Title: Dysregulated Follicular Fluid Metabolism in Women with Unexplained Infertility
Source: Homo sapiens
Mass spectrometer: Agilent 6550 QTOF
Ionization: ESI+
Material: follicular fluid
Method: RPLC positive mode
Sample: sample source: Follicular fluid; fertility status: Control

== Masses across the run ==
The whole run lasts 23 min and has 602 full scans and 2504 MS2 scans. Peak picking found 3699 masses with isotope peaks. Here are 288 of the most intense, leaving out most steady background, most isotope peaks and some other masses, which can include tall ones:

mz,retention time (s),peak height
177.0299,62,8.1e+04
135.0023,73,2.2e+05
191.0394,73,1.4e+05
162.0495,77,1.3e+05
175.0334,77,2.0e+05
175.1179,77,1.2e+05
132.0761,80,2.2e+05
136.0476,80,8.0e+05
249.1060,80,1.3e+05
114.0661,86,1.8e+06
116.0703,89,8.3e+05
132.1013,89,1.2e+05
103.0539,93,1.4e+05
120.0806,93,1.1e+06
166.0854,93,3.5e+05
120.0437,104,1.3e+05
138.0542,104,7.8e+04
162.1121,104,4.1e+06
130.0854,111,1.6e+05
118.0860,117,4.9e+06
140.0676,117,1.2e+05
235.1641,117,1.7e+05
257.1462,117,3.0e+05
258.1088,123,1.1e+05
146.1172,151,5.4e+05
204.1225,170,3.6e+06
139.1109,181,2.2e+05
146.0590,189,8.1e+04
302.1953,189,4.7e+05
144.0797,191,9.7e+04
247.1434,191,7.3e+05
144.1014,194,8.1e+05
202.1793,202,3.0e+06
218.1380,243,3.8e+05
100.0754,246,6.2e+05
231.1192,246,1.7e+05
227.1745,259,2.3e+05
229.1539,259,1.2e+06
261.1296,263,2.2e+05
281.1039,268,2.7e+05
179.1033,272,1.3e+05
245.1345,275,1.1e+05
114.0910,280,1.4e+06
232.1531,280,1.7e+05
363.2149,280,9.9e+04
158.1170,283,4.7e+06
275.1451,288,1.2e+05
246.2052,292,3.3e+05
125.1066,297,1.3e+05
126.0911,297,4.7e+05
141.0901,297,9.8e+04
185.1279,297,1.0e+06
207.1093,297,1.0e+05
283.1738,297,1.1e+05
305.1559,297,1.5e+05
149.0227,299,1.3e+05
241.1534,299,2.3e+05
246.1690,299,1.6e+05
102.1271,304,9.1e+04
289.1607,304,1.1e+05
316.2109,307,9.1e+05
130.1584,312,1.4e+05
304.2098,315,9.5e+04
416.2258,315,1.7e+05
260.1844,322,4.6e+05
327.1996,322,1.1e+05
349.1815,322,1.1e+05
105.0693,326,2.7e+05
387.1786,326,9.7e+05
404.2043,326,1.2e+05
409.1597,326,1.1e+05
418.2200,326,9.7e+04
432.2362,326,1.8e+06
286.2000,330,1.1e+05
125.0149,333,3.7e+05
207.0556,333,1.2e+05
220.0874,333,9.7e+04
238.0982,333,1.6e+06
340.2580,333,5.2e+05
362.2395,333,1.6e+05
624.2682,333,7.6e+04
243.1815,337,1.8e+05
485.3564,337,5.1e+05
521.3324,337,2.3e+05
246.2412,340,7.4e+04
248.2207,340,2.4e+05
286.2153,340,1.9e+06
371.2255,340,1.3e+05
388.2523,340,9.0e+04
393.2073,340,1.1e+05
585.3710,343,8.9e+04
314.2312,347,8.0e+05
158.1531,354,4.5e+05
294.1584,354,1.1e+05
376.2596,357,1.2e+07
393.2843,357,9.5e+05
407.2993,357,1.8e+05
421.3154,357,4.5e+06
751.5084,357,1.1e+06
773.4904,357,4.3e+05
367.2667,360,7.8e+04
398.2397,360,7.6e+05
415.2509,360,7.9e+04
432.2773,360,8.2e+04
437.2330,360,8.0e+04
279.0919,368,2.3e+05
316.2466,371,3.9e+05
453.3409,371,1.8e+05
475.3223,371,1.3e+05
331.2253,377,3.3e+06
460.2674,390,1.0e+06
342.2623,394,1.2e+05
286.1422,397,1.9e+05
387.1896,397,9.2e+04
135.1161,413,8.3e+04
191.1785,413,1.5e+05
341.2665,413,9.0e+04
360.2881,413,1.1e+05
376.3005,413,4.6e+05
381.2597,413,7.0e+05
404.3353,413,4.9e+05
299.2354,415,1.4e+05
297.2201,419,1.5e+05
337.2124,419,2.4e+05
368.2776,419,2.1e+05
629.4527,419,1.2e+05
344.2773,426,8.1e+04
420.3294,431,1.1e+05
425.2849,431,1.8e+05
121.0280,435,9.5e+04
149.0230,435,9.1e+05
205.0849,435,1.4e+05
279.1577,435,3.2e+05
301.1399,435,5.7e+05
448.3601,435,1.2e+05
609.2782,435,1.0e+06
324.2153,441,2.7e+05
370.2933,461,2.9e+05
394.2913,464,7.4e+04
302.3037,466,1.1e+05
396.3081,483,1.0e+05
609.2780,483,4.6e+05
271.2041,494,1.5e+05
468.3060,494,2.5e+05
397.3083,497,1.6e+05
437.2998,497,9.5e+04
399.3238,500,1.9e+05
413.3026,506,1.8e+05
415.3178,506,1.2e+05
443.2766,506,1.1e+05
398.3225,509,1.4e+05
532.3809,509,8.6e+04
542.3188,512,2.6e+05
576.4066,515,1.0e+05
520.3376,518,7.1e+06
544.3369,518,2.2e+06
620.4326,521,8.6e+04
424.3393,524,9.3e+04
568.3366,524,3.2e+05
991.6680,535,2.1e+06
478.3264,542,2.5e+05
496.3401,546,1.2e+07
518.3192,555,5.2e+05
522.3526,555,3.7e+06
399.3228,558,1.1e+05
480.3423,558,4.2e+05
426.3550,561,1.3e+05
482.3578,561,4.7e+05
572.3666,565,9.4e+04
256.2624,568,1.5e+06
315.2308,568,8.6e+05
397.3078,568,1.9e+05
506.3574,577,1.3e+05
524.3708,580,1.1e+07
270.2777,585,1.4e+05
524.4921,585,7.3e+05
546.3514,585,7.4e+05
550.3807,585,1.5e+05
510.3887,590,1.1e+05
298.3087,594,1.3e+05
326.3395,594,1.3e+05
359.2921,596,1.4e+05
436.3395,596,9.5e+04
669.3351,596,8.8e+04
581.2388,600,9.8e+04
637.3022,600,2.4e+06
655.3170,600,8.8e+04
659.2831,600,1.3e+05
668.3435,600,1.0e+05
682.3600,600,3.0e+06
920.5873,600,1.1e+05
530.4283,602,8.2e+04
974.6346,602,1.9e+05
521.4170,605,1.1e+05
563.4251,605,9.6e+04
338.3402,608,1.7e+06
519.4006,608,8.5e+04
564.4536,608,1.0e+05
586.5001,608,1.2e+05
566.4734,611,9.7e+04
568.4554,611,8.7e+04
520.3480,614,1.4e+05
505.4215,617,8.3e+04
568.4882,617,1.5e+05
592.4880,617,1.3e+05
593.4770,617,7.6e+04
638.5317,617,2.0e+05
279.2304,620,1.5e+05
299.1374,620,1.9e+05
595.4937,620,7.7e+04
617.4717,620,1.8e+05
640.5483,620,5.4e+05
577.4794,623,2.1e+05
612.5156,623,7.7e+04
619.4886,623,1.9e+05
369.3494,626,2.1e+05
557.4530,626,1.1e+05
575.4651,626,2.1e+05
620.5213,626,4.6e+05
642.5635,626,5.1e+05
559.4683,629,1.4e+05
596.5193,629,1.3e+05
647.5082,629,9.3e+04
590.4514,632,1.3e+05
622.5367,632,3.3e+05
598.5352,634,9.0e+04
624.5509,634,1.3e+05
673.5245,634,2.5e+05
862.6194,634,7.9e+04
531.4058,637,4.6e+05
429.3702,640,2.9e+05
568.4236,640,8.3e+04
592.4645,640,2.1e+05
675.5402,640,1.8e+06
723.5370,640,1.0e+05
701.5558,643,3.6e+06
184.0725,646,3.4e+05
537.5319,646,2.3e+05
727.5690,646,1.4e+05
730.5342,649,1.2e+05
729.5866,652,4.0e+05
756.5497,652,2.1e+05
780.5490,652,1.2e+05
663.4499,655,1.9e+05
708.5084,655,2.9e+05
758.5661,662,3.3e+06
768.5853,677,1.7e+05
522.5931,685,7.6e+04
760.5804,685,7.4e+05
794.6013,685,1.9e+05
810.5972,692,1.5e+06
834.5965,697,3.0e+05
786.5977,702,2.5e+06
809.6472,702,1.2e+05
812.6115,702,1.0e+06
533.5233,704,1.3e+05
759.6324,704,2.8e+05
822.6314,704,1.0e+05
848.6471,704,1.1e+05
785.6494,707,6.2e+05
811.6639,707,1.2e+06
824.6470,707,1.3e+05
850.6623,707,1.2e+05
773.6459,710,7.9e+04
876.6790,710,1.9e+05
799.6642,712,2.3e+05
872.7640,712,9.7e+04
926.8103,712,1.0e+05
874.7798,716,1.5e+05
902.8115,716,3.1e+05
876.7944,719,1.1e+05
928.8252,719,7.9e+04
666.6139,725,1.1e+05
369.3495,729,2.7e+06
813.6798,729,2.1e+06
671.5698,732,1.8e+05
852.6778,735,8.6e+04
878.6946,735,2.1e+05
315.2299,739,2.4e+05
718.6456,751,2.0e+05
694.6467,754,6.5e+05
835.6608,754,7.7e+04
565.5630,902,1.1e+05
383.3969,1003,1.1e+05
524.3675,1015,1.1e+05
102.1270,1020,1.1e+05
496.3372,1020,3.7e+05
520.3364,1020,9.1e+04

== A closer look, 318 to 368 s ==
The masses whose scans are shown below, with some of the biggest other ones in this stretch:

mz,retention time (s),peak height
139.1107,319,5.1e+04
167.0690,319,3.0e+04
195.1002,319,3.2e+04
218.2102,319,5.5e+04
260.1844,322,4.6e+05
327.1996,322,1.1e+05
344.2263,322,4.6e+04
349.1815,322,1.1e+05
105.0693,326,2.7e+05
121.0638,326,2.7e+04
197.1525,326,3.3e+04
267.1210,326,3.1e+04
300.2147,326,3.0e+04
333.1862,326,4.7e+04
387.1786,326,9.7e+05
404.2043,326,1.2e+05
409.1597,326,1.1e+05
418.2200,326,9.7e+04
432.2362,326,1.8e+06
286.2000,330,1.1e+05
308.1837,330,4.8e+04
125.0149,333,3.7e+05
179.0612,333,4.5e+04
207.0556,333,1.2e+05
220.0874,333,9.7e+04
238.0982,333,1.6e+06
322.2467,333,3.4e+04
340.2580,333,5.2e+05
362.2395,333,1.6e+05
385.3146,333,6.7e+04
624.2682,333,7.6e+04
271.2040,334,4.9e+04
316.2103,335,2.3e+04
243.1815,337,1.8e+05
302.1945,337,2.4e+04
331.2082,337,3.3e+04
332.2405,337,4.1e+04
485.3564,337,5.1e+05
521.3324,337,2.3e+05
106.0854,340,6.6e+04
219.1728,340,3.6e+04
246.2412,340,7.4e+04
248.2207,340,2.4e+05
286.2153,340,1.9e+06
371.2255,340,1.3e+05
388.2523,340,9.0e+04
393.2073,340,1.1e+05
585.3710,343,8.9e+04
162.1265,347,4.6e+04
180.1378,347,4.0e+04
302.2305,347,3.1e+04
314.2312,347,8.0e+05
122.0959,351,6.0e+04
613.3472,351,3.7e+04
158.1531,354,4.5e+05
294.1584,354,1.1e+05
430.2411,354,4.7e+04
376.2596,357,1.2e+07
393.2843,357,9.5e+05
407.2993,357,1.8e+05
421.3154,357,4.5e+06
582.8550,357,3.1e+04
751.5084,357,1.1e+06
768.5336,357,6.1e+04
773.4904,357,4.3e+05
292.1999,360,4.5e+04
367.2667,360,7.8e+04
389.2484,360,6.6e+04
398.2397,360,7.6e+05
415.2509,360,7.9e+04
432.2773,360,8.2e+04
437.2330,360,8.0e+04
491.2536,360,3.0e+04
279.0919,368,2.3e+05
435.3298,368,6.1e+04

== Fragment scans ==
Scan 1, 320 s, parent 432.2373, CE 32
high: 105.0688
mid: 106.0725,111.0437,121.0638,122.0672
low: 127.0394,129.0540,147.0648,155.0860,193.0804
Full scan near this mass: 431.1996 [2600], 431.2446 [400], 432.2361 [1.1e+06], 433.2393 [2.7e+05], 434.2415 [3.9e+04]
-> Likely formula C24H30O6 ([M+NH4]+, ion C24H34NO6+). (p = 0.98).
Peaks: 105.0688 C8H9+ | 111.0437 C6H7O2+ | 121.0638 C8H9O+

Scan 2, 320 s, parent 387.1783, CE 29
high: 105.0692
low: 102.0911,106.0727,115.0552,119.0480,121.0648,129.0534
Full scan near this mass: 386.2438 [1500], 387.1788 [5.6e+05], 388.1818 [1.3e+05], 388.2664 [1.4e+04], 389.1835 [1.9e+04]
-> Tentatively Cc1ccc(C2OC3COC(c4ccc(C)cc4)OC3C(C(O)CO)O2)cc1 (C22H26O6, [M+H]+). (p = 0.51).
Peaks: 105.0692 C8H9+
Candidates for C22H26O6 [M+H]+, with the chance of each: Cc1ccc(C2OC3COC(c4ccc(C)cc4)OC3C(C(O)CO)O2)cc1: 51% | Cc1ccc(C2OCC(C3OC(c4ccc(C)cc4)OC3C(O)CO)O2)cc1: 5% | Cc1ccc(C2OCC(C(O)C(O)C3COC(c4ccc(C)cc4)O3)O2)cc1: 4% | something else: 40%

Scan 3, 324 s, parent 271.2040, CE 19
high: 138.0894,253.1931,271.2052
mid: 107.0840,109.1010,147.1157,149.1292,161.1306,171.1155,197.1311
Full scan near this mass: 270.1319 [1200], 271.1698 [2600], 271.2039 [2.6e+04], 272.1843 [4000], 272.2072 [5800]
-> Composition C19H27O+; not identified further. (p = 0.99).
Peaks: 107.0840 C8H11+ | 109.1010 C8H13+ | 147.1157 C11H15+ | 161.1306 C12H17+ | 171.1155 C13H15+ | 197.1311 C15H17+ | 253.1931 C19H25+ | 271.2052 precursor
Candidates, with the chance of each: CC12CCC3C(CCC4CC=CCC43C)C1C=CC2=O as [M+H]+: 26% | Dehydroepiandrosterone, CC12CCC3C(CC=C4CC(O)CCC43C)C1CCC2=O as [M+H-H2O]+: 14% | something else: 60%

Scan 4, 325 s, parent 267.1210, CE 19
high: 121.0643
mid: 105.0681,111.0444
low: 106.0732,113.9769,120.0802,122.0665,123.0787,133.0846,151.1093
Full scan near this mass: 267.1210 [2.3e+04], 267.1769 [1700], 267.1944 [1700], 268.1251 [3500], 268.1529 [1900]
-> Likely formula C14H18O5 ([M+H]+, ion C14H19O5+). A better scan would help confirm this. (p = 0.78).
Peaks: 121.0643 C8H9O+ | 123.0787 C8H11O+ | 133.0846 C6H13O3+
Candidates for C14H18O5 [M+H]+, with the chance of each: O=C(O)CCCCC(=O)OCCc1ccc(O)cc1 (in silico): 10% | Trichodenol B, CC(O)C(=O)CCC(=O)OCCc1ccc(O)cc1: 5% | CC=CC=CC=CC(=O)OC1COC2C(O)COC12: 4% | something else: 81%

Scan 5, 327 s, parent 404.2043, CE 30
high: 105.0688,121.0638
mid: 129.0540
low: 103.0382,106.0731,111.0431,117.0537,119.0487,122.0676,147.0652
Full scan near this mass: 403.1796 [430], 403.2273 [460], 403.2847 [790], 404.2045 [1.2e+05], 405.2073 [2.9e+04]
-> Appears at about the same time as scan 2, and together they fit one molecule, C22H26O6, as [M+H]+ there and [M+NH4]+ here. The ion is then C22H30NO6+.
Peaks: 105.0688 C8H9+ | 111.0431 C6H7O2+ | 119.0487 C8H7O+ | 121.0638 C8H9O+ | 129.0540 C6H9O3+
Candidates for C22H26O6 [M+NH4]+, with the chance of each: Cc1ccc(C2OC3COC(c4ccc(C)cc4)OC3C(C(O)CO)O2)cc1: 47% | Cc1ccc(C2OCC(C(O)C(O)C3COC(c4ccc(C)cc4)O3)O2)cc1: 9% | Cc1ccccc1C1OC2COC(c3ccccc3C)OC2C(C(O)CO)O1: 4% | Cc1ccc(C2OCC(C3OC(c4ccc(C)cc4)OC3C(O)CO)O2)cc1: 3% | something else: 37%

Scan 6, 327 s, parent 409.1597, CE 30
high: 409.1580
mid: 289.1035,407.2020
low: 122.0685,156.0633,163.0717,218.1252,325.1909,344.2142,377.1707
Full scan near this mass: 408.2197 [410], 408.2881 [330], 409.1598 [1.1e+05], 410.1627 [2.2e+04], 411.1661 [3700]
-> Appears at about the same time as scan 2, and the two masses fit one molecule, C22H26O6, as [M+H]+ there and [M+Na]+ here. So this ion is probably C22H26NaO6+.

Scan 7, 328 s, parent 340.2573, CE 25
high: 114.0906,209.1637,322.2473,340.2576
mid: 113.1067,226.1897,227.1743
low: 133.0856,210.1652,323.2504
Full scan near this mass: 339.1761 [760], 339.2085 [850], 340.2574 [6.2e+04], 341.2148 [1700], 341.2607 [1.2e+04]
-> Likely formula C18H33N3O3 ([M+H]+, ion C18H34N3O3+). (p = 0.90). Class: Lactams.
Peaks: 113.1067 C6H13N2+ | 114.0906 C6H12NO+ | 209.1637 C12H21N2O+ | 226.1897 C12H24N3O+ | 227.1743 C12H23N2O2+ | 322.2473 C18H32N3O2+ | 340.2576 precursor
Candidates for C18H33N3O3 [M+H]+, with the chance of each: O=C1CCCCCNC(=O)CCCCCNC(=O)CCCCCN1: 57% | something else: 43%

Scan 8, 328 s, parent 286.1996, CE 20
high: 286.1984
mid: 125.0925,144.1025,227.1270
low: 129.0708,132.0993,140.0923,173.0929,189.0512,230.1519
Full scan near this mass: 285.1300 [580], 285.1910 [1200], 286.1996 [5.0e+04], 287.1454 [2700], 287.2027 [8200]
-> Ion formula probably C15H28NO4+.

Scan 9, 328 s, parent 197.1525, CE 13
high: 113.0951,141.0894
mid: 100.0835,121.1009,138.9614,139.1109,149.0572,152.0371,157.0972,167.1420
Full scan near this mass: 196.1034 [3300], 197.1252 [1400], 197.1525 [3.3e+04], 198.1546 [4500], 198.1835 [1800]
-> Composition C12H21O2+; not identified further. (p = 0.99).
Peaks: 113.0951 C7H13O+ | 121.1009 C9H13+ | 139.1109 C9H15O+ | 141.0894 C8H13O2+ | 167.1420 C11H19O+
Candidates for C12H20O2 [M+H]+, with the chance of each: C=CCOC(=O)CCC1CCCCC1: 7% | 4-acetyl-3,3,5,5-tetramethylcyclohexan-1-one, CC(=O)C1C(C)(C)CC(=O)CC1(C)C: 3% | something else: 90%

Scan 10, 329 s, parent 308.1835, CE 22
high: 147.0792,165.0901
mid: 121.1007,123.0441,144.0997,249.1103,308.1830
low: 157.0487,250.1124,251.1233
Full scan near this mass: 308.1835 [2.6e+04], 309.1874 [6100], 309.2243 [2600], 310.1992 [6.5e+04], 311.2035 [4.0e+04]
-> Composition C17H26NO4+; not identified further. (p = 0.99).
Peaks: 121.1007 C9H13+ | 123.0441 C7H7O2+ | 147.0792 C10H11O+ | 157.0487 C7H9O4+ | 165.0901 C10H13O2+ | 249.1103 C14H17O4+ | 308.1830 precursor

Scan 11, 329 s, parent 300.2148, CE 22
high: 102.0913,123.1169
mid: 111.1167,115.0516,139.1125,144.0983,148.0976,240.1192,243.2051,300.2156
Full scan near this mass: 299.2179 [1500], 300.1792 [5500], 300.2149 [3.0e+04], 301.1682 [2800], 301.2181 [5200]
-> Ion formula probably C16H30NO4+. A better scan would help confirm this. (p = 0.80).
Peaks: 102.0913 C5H12NO+ | 111.1167 C8H15+ | 123.1169 C9H15+ | 300.2156 precursor

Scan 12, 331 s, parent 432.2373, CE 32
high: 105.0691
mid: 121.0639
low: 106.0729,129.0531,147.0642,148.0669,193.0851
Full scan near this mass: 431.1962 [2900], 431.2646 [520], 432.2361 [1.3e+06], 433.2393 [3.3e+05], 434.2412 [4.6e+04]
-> Likely formula C24H30O6 ([M+NH4]+, ion C24H34NO6+). (p = 0.99).
Peaks: 105.0691 C8H9+ | 121.0639 C8H9O+

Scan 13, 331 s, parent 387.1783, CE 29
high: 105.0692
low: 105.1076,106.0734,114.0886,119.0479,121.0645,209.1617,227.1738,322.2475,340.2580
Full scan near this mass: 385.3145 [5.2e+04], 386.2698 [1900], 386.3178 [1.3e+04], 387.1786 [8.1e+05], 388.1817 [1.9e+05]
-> Likely formula C22H26O6 ([M+H]+, ion C22H27O6+). (p = 0.91).
Peaks: 105.0692 C8H9+
Candidates for C22H26O6 [M+H]+, with the chance of each: Cc1ccc(C2OC3COC(c4ccc(C)cc4)OC3C(C(O)CO)O2)cc1: 51% | Cc1ccc(C2OCC(C3OC(c4ccc(C)cc4)OC3C(O)CO)O2)cc1: 5% | Cc1ccc(C2OCC(C(O)C(O)C3COC(c4ccc(C)cc4)O3)O2)cc1: 4% | something else: 40%

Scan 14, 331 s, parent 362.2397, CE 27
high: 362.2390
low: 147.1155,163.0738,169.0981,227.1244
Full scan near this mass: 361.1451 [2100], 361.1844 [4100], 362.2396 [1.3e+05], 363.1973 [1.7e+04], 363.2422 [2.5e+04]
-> Appears at about the same time as scan 7, and together they fit one molecule, C18H33N3O3, as [M+H]+ there and [M+Na]+ here. [M+Na]+ of C18H33N3O3, probably O=C1CCCCCNC(=O)CCCCCNC(=O)CCCCCN1. (p = 0.70). Class: Lactams. Another ion of the same compound would help confirm this.
Peaks: 147.1155 C11H15+ | 163.0738 C10H11O2+ | 227.1244 C10H17N3O3+• | 362.2390 precursor

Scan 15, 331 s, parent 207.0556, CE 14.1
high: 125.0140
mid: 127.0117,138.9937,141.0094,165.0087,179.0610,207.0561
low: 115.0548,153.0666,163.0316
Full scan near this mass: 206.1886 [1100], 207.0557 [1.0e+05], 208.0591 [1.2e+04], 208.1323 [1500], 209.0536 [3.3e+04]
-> Composition C12H12ClO+; not identified further. May be an in-source fragment. (p = 0.98).
Peaks: 125.0140 C7H6Cl+ | 138.9937 C7H4ClO+ | 141.0094 C7H6ClO+ | 165.0087 C9H6ClO+ | 179.0610 C11H12Cl+ | 207.0561 precursor

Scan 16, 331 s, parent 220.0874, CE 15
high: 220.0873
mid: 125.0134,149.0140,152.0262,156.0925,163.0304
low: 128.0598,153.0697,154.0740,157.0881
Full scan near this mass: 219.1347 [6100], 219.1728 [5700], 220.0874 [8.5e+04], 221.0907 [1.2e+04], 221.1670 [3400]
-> [M+H-H2O]+ of C13H16ClNO, probably Ketamine, CNC1(c2ccccc2Cl)CCCCC1=O. (p = 0.78). Class: Benzene and substituted derivatives. A better scan would help confirm this.
Peaks: 149.0140 C9H6Cl+ | 152.0262 C8H7ClN+ | 156.0925 C12H12+• | 157.0881 C11H11N+• | 163.0304 C10H8Cl+ | 220.0873 precursor
Candidates for C13H16ClNO [M+H-H2O]+, with the chance of each: Ketamine, CNC1(c2ccccc2Cl)CCCCC1=O: 78% | 1-(2-chlorophenyl)-2-methyliminocyclohexan-1-ol, CN=C1CCCCC1(O)c1ccccc1Cl: 6% | 2-(4-chlorophenyl)-2-(methylamino)cyclohexan-1-one, CNC1(c2ccc(Cl)cc2)CCCCC1=O: 3% | something else: 13%

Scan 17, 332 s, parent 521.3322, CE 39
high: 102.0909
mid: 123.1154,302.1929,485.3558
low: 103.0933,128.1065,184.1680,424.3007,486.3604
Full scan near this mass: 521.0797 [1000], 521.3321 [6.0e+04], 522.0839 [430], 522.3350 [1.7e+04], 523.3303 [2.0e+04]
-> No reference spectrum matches. Formula candidates: C26H50ClN2O6+ 0.38. Precursor loses HCl to 485.3558. Fragments with one fitting formula: 128.1065 C7H14NO+, 123.1154 C9H15+, 102.0909 C5H12NO+.

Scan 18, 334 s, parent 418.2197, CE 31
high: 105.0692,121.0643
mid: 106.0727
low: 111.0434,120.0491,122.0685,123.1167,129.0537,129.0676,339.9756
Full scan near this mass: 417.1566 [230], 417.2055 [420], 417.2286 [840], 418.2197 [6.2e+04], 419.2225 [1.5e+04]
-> Likely formula C23H28O6 ([M+NH4]+, ion C23H32NO6+). (p = 0.71).
Peaks: 105.0692 C8H9+ | 111.0434 C6H7O2+ | 121.0643 C8H9O+ | 123.1167 C9H15+ | 129.0537 C6H9O3+
Candidates for C23H28O6 [M+NH4]+, with the chance of each: Cc1ccc(C2OC(C(O)CO)C3OC(c4ccc(C)cc4)OC(C)C3O2)cc1 (in silico): 8% | Cc1ccc(C2COC3COC(c4ccc(C)cc4)OC3C(C(O)CO)O2)cc1: 4% | Cc1ccc(C2OC3COC(c4ccc(C)c(C)c4)OC3C(C(O)CO)O2)cc1: 4% | something else: 84%

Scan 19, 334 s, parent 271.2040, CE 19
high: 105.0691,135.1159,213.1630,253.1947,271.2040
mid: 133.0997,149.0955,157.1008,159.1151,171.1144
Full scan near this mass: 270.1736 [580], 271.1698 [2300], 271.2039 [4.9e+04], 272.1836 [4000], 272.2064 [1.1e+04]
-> Composition C19H27O+; not identified further. (p = 1.00).
Peaks: 105.0691 C8H9+ | 133.0997 C10H13+ | 135.1159 C10H15+ | 149.0955 C10H13O+ | 157.1008 C12H13+ | 159.1151 C12H15+ | 213.1630 C16H21+ | 253.1947 C19H25+ | 271.2040 precursor

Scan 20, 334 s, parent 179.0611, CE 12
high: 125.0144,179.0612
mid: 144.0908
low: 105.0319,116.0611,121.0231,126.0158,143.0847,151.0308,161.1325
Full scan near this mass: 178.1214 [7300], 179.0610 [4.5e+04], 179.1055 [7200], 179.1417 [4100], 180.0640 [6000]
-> Elutes with scan 15, whose fragments include this mass, so it may be a piece formed before the scan. Without that clue: Composition C11H12Cl+; not identified further. May be an in-source fragment. (p = 0.98).
Peaks: 125.0144 C7H6Cl+ | 143.0847 C11H11+ | 151.0308 C9H8Cl+ | 179.0612 precursor

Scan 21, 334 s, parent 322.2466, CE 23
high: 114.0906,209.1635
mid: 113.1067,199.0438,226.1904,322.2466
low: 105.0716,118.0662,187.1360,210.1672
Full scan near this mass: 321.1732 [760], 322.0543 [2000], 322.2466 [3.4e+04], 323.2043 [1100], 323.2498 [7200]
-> Elutes with scan 7, and together they fit one molecule, C18H33N3O3, as [M+H]+ there and [M+H-H2O]+ here. The ion is then C18H32N3O2+.
Peaks: 113.1067 C6H13N2+ | 114.0906 C6H12NO+ | 209.1635 C12H21N2O+ | 226.1904 C12H24N3O+ | 322.2466 precursor

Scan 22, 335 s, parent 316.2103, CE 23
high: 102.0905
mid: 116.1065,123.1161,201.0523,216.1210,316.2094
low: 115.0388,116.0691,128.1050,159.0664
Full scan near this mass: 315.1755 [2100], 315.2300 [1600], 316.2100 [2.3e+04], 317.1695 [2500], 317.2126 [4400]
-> Tentatively COC(=O)CCC(=O)OCCN1C(C)(C)CC(O)CC1(C)C or a related isomer (C16H29NO5, [M+H]+). (p = 0.52).
Peaks: 102.0905 C5H12NO+ | 115.0388 C5H7O3+ | 116.0691 C5H10NO2+ | 116.1065 C6H14NO+ | 123.1161 C9H15+ | 216.1210 C10H18NO4+ | 316.2094 precursor
Candidates for C16H29NO5 [M+H]+, with the chance of each: COC(=O)CCC(=O)OCCN1C(C)(C)CC(O)CC1(C)C: 32% | C=C(CC(=O)OC)OOCCN1C(C)(C)CC(O)CC1(C)C: 6% | COC(=O)CCC(=O)OCCN1C(C)(C)CCC(O)C1(C)C: 5% | COC(=O)CCC(=O)OC1CC(C)(C)N(CCO)C(C)(C)C1 (in silico): 3% | something else: 54%

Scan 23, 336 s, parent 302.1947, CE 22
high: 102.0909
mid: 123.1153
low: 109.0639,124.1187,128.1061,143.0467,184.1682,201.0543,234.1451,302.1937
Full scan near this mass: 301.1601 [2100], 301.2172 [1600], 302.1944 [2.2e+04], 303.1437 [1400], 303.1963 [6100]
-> Tentatively CC1(C)CC(OC(=O)CCC(=O)O)CC(C)(C)N1CCO or a related isomer (C15H27NO5, [M+H]+). (p = 0.51).
Peaks: 102.0909 C5H12NO+ | 123.1153 C9H15+ | 128.1061 C7H14NO+ | 302.1937 precursor
Candidates for C15H27NO5 [M+H]+, with the chance of each: CC1(C)CC(OC(=O)CCC(=O)O)CC(C)(C)N1CCO: 29% | CCON1C(C)(C)CC(OC(=O)CCC(=O)O)CC1(C)C: 10% | CC(O)N1C(C)(C)CC(OC(=O)CCC(=O)O)CC1(C)C: 5% | something else: 56%

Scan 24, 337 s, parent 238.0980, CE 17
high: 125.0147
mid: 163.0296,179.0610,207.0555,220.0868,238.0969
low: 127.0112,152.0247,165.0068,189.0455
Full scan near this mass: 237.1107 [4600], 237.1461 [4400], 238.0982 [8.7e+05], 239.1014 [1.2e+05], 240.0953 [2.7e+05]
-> Appears at about the same time as scan 16, and the two masses fit one molecule, C13H16ClNO, as [M+H-H2O]+ there and [M+H]+ here. [M+H]+ of C13H16ClNO: Ketamine, CNC1(c2ccccc2Cl)CCCCC1=O. (p = 0.94). Class: Benzene and substituted derivatives.
Peaks: 125.0147 C7H6Cl+ chlorobenzyl | 152.0247 C8H7ClN+ | 163.0296 C10H8Cl+ | 179.0610 C11H12Cl+ | 189.0455 C12H10Cl+ | 207.0555 C12H12ClO+ | 220.0868 C13H15ClN+ | 238.0969 precursor
Candidates for C13H16ClNO [M+H]+, with the chance of each: Ketamine, CNC1(c2ccccc2Cl)CCCCC1=O: 94% | something else: 6%

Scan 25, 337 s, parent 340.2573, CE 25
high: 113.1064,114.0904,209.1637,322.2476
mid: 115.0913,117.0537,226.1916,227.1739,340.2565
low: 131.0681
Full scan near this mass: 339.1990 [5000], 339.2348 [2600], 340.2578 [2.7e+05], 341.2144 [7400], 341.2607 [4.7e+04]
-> Appears at about the same time as scan 14, and together they fit one molecule, C18H33N3O3, as [M+Na]+ there and [M+H]+ here. So this ion is probably C18H34N3O3+.
Peaks: 113.1064 C6H13N2+ | 114.0904 C6H12NO+ | 117.0537 C5H9O3+ | 209.1637 C12H21N2O+ | 227.1739 C12H23N2O2+ | 322.2476 C18H32N3O2+ | 340.2565 precursor
Candidates for C18H33N3O3 [M+H]+, with the chance of each: O=C1CCCCCNC(=O)CCCCCNC(=O)CCCCCN1: 56% | something else: 44%

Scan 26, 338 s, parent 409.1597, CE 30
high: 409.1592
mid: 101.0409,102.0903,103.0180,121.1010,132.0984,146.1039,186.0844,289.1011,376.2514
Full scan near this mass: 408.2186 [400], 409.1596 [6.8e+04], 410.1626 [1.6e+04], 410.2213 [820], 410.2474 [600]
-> This mass peaks at the same time as that of scan 2, and the two masses fit one molecule, C22H26O6, as [M+H]+ there and [M+Na]+ here. The ion is then C22H26NaO6+.

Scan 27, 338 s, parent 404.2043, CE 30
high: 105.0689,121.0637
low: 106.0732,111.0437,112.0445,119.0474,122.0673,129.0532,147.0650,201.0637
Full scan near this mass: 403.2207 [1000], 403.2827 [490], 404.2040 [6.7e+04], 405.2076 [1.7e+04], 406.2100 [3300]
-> This mass peaks at the same time as that of scan 2, and together they fit one molecule, C22H26O6, as [M+H]+ there and [M+NH4]+ here. So this ion is probably C22H30NO6+.
Peaks: 105.0689 C8H9+ | 111.0437 C6H7O2+ | 121.0637 C8H9O+ | 129.0532 C6H9O3+
Candidates for C22H26O6 [M+NH4]+, with the chance of each: Cc1ccc(C2OC3COC(c4ccc(C)cc4)OC3C(C(O)CO)O2)cc1: 47% | Cc1ccc(C2OCC(C(O)C(O)C3COC(c4ccc(C)cc4)O3)O2)cc1: 9% | Cc1ccccc1C1OC2COC(c3ccccc3C)OC2C(C(O)CO)O1: 4% | Cc1ccc(C2OCC(C3OC(c4ccc(C)cc4)OC3C(O)CO)O2)cc1: 3% | something else: 37%

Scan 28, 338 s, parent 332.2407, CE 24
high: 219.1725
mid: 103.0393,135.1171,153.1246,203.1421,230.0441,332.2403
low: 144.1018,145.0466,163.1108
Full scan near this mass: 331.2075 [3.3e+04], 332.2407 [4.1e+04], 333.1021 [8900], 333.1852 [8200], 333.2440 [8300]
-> Ion formula probably C17H34NO5+. Another ion of the same compound would help confirm this. (p = 0.90).
Peaks: 103.0393 C4H7O3+ | 144.1018 C7H14NO2+ | 163.1108 C11H15O+ | 203.1421 C14H19O+ | 219.1725 C15H23O+ | 332.2403 precursor

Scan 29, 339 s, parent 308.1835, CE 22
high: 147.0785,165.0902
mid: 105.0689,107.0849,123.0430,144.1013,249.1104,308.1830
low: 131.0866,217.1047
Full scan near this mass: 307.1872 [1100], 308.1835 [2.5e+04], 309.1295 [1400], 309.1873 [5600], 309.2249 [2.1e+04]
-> Ion formula probably C17H26NO4+. (p = 0.84).
Peaks: 105.0689 C8H9+ | 107.0849 C8H11+ | 123.0430 C7H7O2+ | 144.1013 C7H14NO2+ | 147.0785 C10H11O+ | 165.0902 C10H13O2+ | 249.1104 C14H17O4+ | 308.1830 precursor

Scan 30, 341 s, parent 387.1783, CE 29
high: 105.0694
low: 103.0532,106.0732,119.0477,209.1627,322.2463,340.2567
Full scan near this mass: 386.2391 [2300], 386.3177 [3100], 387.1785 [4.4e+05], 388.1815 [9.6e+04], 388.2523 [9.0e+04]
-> Tentatively Cc1ccc(C2OC3COC(c4ccc(C)cc4)OC3C(C(O)CO)O2)cc1 (C22H26O6, [M+H]+). (p = 0.59).
Peaks: 105.0694 C8H9+
Candidates for C22H26O6 [M+H]+, with the chance of each: Cc1ccc(C2OC3COC(c4ccc(C)cc4)OC3C(C(O)CO)O2)cc1: 59% | something else: 41%

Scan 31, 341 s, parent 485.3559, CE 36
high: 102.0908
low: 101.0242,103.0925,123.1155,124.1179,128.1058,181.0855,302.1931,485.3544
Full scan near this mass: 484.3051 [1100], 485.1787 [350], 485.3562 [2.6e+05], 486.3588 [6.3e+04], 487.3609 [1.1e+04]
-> Likely formula C26H48N2O6 ([M+H]+, ion C26H49N2O6+). (p = 0.97). Class: Piperidines.
Peaks: 102.0908 C5H12NO+ | 123.1155 C9H15+ | 128.1058 C7H14NO+ | 302.1931 C15H28NO5+ | 485.3544 precursor
Candidates for C26H48N2O6 [M+H]+, with the chance of each: CC1(C)CC(OC(=O)CCC(=O)OC2CC(C)(C)N(CCO)C(C)(C)C2)CC(C)(C)N1CCO: 59% | CCON1C(C)(C)CC(OC(=O)CCC(=O)OC2CC(C)(C)N(OCC)C(C)(C)C2)CC1(C)C: 4% | something else: 37%

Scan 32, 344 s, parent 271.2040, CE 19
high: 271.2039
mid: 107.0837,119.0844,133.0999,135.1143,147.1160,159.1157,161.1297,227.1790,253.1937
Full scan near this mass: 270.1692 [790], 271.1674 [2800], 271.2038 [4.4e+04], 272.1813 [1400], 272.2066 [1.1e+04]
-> Composition C19H27O+; not identified further. (p = 1.00).
Peaks: 119.0844 C9H11+ | 133.0999 C10H13+ | 147.1160 C11H15+ | 159.1157 C12H15+ | 227.1790 C17H23+ | 253.1937 C19H25+ | 271.2039 precursor

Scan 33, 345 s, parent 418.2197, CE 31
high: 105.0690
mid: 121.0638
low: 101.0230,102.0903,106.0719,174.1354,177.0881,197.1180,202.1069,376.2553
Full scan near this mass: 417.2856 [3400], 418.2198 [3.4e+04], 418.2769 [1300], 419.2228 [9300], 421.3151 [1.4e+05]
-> Ion formula probably C23H32NO6+. (p = 0.73).
Peaks: 101.0230 C4H5O3+ | 105.0690 C8H9+ | 121.0638 C8H9O+ | 202.1069 C9H16NO4+
Candidates for C23H28O6 [M+NH4]+, with the chance of each: Cc1ccc(C2OC(C(O)CO)C3OC(c4ccc(C)cc4)OC(C)C3O2)cc1 (in silico): 8% | Cc1ccc(C2COC3COC(c4ccc(C)cc4)OC3C(C(O)CO)O2)cc1: 4% | Cc1ccc(C2OC3COC(c4ccc(C)c(C)c4)OC3C(C(O)CO)O2)cc1: 4% | something else: 84%

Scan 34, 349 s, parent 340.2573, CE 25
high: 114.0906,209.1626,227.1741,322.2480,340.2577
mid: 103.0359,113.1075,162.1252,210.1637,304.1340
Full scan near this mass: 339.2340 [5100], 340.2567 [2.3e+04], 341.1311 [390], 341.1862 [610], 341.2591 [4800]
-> This mass peaks at the same time as that of scan 14, and together they fit one molecule, C18H33N3O3, as [M+Na]+ there and [M+H]+ here. So this ion is probably C18H34N3O3+.
Peaks: 113.1075 C6H13N2+ | 114.0906 C6H12NO+ | 209.1626 C12H21N2O+ | 227.1741 C12H23N2O2+ | 322.2480 C18H32N3O2+ | 340.2577 precursor

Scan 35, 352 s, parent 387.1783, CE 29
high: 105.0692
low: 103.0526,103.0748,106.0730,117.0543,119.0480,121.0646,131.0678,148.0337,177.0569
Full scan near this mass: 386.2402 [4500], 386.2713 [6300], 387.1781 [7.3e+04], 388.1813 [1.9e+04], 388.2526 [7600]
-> Tentatively Cc1ccc(C2OC3COC(c4ccc(C)cc4)OC3C(C(O)CO)O2)cc1 (C22H26O6, [M+H]+). A better scan would help confirm this. (p = 0.51).
Peaks: 105.0692 C8H9+ | 117.0543 C5H9O3+ | 119.0480 C8H7O+
Candidates for C22H26O6 [M+H]+, with the chance of each: Cc1ccc(C2OC3COC(c4ccc(C)cc4)OC3C(C(O)CO)O2)cc1: 51% | Cc1ccc(C2OCC(C(O)C(O)C3COC(c4ccc(C)cc4)O3)O2)cc1: 3% | something else: 46%

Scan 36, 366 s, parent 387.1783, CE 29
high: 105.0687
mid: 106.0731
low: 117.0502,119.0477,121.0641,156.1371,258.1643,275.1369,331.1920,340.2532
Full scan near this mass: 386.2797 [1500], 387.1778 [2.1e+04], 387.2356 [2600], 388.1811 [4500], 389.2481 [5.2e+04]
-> Likely formula C22H26O6 ([M+H]+, ion C22H27O6+). A better scan would help confirm this. (p = 0.82).
Peaks: 105.0687 C8H9+
Candidates for C22H26O6 [M+H]+, with the chance of each: Cc1ccc(C2OC3COC(c4ccc(C)cc4)OC3C(C(O)CO)O2)cc1: 36% | CC1(c2ccccc2)OC2COC(C)(c3ccccc3)OC2C(C(O)CO)O1: 5% | Cc1ccc(COC2OC3COC(c4ccc(C)cc4)OC3C(O)C2O)cc1: 5% | Cc1ccc(C2OCC(C3OC(c4ccc(C)cc4)OC3C(O)CO)O2)cc1: 4% | Tofogliflozin, CCc1ccc(Cc2ccc3c(c2)C2(OC3)OC(CO)C(O)C(O)C2O)cc1: 3% | something else: 47%

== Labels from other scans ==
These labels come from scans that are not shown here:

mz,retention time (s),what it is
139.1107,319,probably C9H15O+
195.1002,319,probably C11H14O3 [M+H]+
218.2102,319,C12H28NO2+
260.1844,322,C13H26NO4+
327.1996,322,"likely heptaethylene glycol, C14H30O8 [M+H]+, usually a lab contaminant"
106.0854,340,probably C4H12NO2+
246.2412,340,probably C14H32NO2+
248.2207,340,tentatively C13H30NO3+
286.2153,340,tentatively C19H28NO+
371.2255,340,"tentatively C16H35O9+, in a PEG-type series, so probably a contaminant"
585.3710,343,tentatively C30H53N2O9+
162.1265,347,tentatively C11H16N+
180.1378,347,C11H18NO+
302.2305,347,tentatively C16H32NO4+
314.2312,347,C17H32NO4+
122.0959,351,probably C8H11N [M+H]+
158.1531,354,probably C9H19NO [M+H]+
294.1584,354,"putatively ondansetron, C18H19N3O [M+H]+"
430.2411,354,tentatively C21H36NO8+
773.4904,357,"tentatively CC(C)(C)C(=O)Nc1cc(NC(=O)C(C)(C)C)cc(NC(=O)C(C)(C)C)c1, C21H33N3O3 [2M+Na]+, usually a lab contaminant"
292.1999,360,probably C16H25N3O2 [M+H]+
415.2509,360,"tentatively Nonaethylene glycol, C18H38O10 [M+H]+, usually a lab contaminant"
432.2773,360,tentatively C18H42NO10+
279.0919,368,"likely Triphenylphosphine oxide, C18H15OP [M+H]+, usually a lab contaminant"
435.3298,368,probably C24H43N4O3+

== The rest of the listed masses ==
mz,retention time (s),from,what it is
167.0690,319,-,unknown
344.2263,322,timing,"probably [M+NH4]+ of the molecule that gives 327.1996 (likely heptaethylene glycol), usually a lab contaminant"
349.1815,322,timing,"probably [M+Na]+ of the molecule that gives 327.1996 (likely heptaethylene glycol), usually a lab contaminant"
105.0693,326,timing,probably an in-source fragment of the molecule that gives 387.1786 (C22H26O6)
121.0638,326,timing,probably an in-source fragment of the molecule that gives 432.2362 (C24H30O6)
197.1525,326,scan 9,C12H21O2+
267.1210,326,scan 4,probably C14H18O5 [M+H]+
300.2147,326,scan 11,tentatively C16H30NO4+
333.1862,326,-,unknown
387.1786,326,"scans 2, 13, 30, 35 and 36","tentatively Cc1ccc(C2OC3COC(c4ccc(C)cc4)OC3C(C(O)CO)O2)cc1, C22H26O6 [M+H]+"
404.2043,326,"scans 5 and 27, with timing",probably [M+NH4]+ of the molecule that gives 387.1786 (C22H26O6)
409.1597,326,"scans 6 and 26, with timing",probably [M+Na]+ of the molecule that gives 387.1786 (C22H26O6)
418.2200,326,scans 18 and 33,probably C23H28O6 [M+NH4]+
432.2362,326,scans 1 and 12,probably C24H30O6 [M+NH4]+
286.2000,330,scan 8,tentatively C15H28NO4+
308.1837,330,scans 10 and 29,C17H26NO4+
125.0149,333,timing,probably an in-source fragment of the molecule that gives 238.0982 (Ketamine)
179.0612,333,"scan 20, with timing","C11H12Cl+, probably an in-source fragment of the molecule that gives 238.0982 (Ketamine)"
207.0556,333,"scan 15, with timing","C12H12ClO+, probably an in-source fragment of the molecule that gives 238.0982 (Ketamine)"
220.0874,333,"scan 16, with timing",probably [M+H-H2O]+ of the molecule that gives 238.0982 (Ketamine)
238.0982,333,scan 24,"Ketamine, C13H16ClNO [M+H]+"
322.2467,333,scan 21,tentatively C18H32N3O2+
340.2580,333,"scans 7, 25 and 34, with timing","probably [M+H]+ of the molecule that gives 362.2395 (likely O=C1CCCCCNC(=O)CCCCCNC(=O)CCCCCN1), usually a lab contaminant"
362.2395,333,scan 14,"likely O=C1CCCCCNC(=O)CCCCCNC(=O)CCCCCN1, C18H33N3O3 [M+Na]+, usually a lab contaminant"
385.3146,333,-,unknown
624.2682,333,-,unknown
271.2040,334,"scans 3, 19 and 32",C19H27O+
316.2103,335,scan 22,"tentatively COC(=O)CCC(=O)OCCN1C(C)(C)CC(O)CC1(C)C or an isomer, C16H29NO5 [M+H]+, usually a lab contaminant"
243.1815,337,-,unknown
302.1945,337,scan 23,"tentatively CC1(C)CC(OC(=O)CCC(=O)O)CC(C)(C)N1CCO or an isomer, C15H27NO5 [M+H]+, usually a lab contaminant"
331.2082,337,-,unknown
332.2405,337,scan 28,tentatively C17H34NO5+
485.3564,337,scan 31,probably C26H48N2O6 [M+H]+
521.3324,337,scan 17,unknown
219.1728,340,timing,probably an in-source fragment of the molecule that gives 332.2405 (tentatively C17H34NO5+)
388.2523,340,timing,"probably [M+NH4]+ of the molecule that gives 371.2255 (tentatively C16H34O9), in a PEG-type series, so probably a contaminant"
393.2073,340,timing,"probably [M+Na]+ of the molecule that gives 371.2255 (tentatively C16H34O9), in a PEG-type series, so probably a contaminant"
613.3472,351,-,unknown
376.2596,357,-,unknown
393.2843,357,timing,"probably [M+NH4]+ of the molecule that gives 773.4904 (C21H33N3O3), usually a lab contaminant"
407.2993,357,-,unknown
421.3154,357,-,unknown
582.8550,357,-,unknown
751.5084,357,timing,"probably [2M+H]+ of the molecule that gives 773.4904 (C21H33N3O3), usually a lab contaminant"
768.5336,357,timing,"probably [2M+NH4]+ of the molecule that gives 773.4904 (C21H33N3O3), usually a lab contaminant"
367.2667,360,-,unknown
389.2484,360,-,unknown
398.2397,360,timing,"probably [M+Na]+ of the molecule that gives 773.4904 (C21H33N3O3), usually a lab contaminant"
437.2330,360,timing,"probably [M+Na]+ of the molecule that gives 415.2509 (tentatively Nonaethylene glycol), usually a lab contaminant"
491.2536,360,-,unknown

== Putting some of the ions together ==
- At 322 s, 3 masses probably come from one molecule, likely heptaethylene glycol (C14H30O8), usually a lab contaminant: 327.1996 [M+H]+, 349.1815 [M+Na]+ and 344.2263 [M+NH4]+.
- At 326 s, 4 masses probably come from one molecule, tentatively Cc1ccc(C2OC3COC(c4ccc(C)cc4)OC3C(C(O)CO)O2)cc1 (C22H26O6): 387.1786 [M+H]+, 409.1597 [M+Na]+, 404.2043 [M+NH4]+ and 105.0693 fragment.
- At 326 s, 2 masses probably come from one molecule, C24H30O6: 432.2362 [M+NH4]+ and 121.0638 fragment.
- At 333 s, 5 masses probably come from one molecule, Ketamine (C13H16ClNO): 238.0982 [M+H]+, 220.0874 [M+H-H2O]+, 125.0149 fragment, 179.0612 fragment and 207.0556 fragment.
- At 333 s, 2 masses probably come from one molecule, likely O=C1CCCCCNC(=O)CCCCCNC(=O)CCCCCN1 (C18H33N3O3), usually a lab contaminant: 362.2395 [M+Na]+ and 340.2580 [M+H]+.
- At 340 s, 3 masses probably come from one molecule, C16H34O9, in a PEG-type series, so probably a contaminant: 371.2255 [M+H]+, 393.2073 [M+Na]+ and 388.2523 [M+NH4]+.
- At 357 s, 5 masses probably come from one molecule, tentatively CC(C)(C)C(=O)Nc1cc(NC(=O)C(C)(C)C)cc(NC(=O)C(C)(C)C)c1 (C21H33N3O3), usually a lab contaminant: 773.4904 [2M+Na]+, 398.2397 [M+Na]+, 393.2843 [M+NH4]+, 751.5084 [2M+H]+ and 768.5336 [2M+NH4]+.
- At 360 s, 2 masses probably come from one molecule, tentatively Nonaethylene glycol (C18H38O10), usually a lab contaminant: 415.2509 [M+H]+ and 437.2330 [M+Na]+.